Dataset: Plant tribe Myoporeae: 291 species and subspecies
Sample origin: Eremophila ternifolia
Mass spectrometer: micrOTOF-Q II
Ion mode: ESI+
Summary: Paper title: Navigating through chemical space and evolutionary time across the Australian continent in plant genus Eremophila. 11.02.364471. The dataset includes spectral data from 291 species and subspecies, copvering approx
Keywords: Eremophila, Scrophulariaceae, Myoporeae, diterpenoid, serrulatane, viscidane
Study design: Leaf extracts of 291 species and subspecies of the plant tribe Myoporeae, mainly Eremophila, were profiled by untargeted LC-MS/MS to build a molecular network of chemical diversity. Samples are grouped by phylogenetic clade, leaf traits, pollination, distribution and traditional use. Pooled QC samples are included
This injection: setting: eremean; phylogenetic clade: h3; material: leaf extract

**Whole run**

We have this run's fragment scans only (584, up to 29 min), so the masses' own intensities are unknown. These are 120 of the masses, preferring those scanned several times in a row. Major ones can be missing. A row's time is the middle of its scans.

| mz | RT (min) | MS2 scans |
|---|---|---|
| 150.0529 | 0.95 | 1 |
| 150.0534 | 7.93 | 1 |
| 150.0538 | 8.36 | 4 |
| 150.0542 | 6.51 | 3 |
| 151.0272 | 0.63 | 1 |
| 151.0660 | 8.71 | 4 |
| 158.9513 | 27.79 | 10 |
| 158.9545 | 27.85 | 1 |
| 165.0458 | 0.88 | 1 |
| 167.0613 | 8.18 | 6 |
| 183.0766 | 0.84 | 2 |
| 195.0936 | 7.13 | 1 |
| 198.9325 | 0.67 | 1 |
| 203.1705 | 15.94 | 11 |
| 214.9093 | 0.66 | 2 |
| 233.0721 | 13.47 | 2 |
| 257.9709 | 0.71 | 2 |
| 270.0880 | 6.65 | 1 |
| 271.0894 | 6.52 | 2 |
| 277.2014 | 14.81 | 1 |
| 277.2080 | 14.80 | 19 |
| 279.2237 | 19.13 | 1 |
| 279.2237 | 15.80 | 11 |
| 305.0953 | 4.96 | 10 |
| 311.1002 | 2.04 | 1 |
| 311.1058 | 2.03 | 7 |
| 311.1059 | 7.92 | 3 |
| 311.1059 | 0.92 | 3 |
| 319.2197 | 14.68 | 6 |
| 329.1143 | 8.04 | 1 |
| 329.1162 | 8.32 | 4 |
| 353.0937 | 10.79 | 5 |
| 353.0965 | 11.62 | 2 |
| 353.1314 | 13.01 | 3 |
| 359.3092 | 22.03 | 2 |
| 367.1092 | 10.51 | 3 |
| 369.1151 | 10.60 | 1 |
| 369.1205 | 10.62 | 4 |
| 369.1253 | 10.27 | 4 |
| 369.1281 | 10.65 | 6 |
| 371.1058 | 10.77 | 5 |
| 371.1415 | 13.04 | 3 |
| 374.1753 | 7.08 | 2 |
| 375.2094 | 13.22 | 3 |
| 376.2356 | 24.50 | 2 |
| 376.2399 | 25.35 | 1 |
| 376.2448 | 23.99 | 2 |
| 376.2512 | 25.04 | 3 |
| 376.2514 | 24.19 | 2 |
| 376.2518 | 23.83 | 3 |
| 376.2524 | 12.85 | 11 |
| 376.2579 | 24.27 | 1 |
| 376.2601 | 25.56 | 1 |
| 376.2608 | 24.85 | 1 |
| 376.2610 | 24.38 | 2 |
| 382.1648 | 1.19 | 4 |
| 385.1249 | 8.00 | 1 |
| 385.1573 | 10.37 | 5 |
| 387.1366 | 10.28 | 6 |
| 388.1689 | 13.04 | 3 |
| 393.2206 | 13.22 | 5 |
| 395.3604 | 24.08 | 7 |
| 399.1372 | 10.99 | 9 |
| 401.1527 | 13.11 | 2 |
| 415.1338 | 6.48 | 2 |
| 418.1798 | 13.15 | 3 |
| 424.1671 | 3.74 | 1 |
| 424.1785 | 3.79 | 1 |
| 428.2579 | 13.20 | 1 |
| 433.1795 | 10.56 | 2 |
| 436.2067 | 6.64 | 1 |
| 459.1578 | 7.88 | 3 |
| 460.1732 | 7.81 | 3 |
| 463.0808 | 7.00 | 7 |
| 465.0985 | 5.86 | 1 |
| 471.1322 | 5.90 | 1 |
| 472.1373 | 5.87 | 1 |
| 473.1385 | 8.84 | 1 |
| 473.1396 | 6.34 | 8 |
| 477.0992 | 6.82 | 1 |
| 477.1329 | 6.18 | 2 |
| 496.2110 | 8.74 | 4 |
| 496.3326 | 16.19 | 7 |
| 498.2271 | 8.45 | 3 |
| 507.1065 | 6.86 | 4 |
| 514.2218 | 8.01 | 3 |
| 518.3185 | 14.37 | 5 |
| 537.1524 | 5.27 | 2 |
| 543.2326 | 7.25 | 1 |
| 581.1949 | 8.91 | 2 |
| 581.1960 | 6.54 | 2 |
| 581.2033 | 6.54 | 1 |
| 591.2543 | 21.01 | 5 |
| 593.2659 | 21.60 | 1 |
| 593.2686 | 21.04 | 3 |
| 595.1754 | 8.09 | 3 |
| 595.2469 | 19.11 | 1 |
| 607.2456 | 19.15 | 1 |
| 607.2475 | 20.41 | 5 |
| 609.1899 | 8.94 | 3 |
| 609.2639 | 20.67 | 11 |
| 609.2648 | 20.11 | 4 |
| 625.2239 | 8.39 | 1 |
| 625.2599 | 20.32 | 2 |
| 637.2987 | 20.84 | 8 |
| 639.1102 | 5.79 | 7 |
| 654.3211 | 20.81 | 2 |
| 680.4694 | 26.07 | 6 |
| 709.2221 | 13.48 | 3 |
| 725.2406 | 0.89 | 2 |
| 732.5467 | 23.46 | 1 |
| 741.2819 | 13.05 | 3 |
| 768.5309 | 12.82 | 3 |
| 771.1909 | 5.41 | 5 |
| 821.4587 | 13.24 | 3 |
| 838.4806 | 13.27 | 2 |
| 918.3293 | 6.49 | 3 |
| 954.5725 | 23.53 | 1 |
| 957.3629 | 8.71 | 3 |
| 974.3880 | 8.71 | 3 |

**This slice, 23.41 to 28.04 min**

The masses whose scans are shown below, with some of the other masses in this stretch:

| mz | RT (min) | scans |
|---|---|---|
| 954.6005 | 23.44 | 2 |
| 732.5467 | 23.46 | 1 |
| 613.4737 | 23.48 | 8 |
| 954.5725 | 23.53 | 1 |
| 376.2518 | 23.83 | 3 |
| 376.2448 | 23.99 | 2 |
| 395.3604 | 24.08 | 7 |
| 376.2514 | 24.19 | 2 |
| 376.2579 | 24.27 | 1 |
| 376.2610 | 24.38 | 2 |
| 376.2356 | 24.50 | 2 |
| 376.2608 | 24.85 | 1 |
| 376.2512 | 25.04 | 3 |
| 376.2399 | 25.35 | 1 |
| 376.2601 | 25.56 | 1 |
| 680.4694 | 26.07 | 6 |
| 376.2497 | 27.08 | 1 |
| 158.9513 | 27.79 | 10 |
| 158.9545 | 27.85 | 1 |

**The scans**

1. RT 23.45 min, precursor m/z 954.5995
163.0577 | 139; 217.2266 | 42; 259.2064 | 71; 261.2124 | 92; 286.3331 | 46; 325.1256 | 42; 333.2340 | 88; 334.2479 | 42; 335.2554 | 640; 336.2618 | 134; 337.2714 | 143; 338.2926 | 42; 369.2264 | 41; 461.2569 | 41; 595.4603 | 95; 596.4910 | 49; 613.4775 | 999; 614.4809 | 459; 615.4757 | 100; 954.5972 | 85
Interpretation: Best ion formula, uncertain: C51H89NO13P+. This scan alone may not settle the call. Confidence 0.70.
Peak assignments:
259.2064 C18H27O+
334.2479 C17H37NO3P+
335.2554 C21H35O3+
337.2714 C21H37O3+
369.2264 C20H33O6+
954.5972 C51H89NO13P+ precursor

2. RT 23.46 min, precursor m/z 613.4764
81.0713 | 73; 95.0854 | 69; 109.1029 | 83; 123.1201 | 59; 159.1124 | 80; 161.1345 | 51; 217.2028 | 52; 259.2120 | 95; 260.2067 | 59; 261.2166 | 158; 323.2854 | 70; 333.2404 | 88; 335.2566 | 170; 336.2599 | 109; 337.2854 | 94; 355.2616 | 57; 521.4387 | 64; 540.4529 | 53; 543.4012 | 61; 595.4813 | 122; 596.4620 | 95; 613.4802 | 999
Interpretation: Best ion formula, uncertain: C39H65O5+. This scan alone may not settle the call.

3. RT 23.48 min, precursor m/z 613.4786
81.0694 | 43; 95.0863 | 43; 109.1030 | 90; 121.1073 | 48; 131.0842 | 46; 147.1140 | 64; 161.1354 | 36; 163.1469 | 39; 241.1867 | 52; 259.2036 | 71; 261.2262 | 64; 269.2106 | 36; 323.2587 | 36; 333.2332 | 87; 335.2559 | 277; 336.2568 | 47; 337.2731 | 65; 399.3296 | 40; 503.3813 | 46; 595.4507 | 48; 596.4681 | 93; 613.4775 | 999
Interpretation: Best ion formula, uncertain: C39H65O5+. This scan alone may not settle the call.

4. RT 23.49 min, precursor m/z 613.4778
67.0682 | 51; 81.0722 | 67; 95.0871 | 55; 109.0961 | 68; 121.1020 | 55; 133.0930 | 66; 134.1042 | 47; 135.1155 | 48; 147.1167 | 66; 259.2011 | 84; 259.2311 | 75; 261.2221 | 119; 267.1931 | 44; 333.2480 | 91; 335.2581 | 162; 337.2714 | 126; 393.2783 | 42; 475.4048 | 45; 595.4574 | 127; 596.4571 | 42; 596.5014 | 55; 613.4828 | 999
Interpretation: Best ion formula, uncertain: C39H65O5+.

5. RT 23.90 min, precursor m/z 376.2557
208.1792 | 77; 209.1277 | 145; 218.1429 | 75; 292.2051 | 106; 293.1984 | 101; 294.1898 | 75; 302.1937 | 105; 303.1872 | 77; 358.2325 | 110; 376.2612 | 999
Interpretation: Best ion formula, uncertain: C21H34N3O3+. This scan alone may not settle the call.

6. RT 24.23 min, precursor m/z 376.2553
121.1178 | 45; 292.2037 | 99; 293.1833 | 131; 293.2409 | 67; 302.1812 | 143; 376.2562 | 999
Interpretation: Best ion formula, uncertain: C21H34N3O3+. This scan alone may not settle the call.

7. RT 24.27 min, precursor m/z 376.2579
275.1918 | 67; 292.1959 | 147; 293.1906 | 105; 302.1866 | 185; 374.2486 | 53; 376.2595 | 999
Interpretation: Tentatively CC(C)(C)C(=O)Nc1cc(NC(=O)C(C)(C)C)cc(NC(=O)C(C)(C)C)c1 (C21H33N3O3, [M+H]+). This scan alone may not settle the call. Confidence 0.66.
Structure candidates for C21H33N3O3 [M+H]+, most likely first:
CC(C)(C)C(=O)Nc1cc(NC(=O)C(C)(C)C)cc(NC(=O)C(C)(C)C)c1 0.66
something else 0.34
Peak assignments:
302.1866 C17H24N3O2+ (C4H10O lost)
376.2595 C21H34N3O3+ precursor

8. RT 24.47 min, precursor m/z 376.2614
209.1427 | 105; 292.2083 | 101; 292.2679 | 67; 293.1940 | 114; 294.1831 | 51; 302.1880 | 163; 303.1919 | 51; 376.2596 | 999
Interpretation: Best ion formula, uncertain: C21H34N3O3+. This scan alone may not settle the call.

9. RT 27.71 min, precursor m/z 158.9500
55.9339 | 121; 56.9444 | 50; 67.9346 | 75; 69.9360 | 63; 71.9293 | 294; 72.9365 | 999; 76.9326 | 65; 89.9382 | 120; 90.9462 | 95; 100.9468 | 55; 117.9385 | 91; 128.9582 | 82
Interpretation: Reads as inorganic or metal-containing ion. Confidence 0.80.

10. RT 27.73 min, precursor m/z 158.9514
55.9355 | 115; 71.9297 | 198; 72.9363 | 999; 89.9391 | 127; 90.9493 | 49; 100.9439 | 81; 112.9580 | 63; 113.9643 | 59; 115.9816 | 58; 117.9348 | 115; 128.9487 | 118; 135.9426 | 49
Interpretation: Reads as inorganic or metal-containing ion. Confidence 0.80.

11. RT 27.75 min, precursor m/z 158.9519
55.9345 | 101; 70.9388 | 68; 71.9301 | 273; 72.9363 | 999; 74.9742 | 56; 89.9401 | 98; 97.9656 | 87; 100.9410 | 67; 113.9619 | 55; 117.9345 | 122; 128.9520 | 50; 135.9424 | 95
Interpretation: Reads as inorganic or metal-containing ion. Confidence 0.80.

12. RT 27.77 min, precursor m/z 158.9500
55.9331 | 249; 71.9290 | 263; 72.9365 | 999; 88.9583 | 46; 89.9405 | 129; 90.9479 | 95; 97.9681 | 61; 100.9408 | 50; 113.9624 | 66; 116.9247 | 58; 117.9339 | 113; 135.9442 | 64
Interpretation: Reads as inorganic or metal-containing ion. Confidence 0.80.

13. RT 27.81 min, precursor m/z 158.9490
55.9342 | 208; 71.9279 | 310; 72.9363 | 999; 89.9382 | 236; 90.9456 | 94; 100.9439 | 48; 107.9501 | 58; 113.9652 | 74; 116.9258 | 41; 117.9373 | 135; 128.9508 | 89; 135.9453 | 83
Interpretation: Reads as inorganic or metal-containing ion. Confidence 0.80.

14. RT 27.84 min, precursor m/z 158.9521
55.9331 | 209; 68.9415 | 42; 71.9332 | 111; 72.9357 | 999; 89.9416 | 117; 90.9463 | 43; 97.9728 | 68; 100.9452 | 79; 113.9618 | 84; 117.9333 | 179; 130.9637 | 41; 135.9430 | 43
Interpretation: Reads as inorganic or metal-containing ion. Confidence 0.80.

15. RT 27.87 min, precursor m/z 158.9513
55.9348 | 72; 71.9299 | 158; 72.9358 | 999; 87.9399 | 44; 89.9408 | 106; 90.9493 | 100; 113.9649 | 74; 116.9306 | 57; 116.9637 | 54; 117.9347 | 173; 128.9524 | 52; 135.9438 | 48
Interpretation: Reads as inorganic or metal-containing ion. Confidence 0.80.

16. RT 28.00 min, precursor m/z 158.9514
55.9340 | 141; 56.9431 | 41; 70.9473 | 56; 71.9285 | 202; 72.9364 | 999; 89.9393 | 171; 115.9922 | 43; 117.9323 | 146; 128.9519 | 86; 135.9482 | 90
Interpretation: Reads as inorganic or metal-containing ion. Confidence 0.80.

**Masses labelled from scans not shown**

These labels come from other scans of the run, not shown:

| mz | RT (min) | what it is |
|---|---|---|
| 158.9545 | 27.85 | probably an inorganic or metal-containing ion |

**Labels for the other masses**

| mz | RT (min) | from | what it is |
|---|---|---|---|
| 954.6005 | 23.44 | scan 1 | tentatively C51H89NO13P+ |
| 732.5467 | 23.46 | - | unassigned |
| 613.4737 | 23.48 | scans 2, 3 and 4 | tentatively C39H65O5+ |
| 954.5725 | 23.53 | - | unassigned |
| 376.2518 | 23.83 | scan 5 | tentatively C21H34N3O3+ |
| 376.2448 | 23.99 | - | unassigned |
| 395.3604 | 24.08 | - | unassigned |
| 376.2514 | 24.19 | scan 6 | tentatively C21H34N3O3+ |
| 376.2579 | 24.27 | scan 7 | tentatively CC(C)(C)C(=O)Nc1cc(NC(=O)C(C)(C)C)cc(NC(=O)C(C)(C)C)c1, C21H33N3O3 [M+H]+, usually a lab contaminant |
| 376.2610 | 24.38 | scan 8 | tentatively C21H34N3O3+ |
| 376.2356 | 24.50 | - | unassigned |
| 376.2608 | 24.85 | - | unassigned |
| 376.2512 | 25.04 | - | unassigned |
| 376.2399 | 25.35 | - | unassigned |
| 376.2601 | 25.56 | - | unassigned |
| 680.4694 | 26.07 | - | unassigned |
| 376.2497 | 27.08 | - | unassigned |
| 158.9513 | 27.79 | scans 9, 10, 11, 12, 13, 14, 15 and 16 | probably an inorganic or metal-containing ion |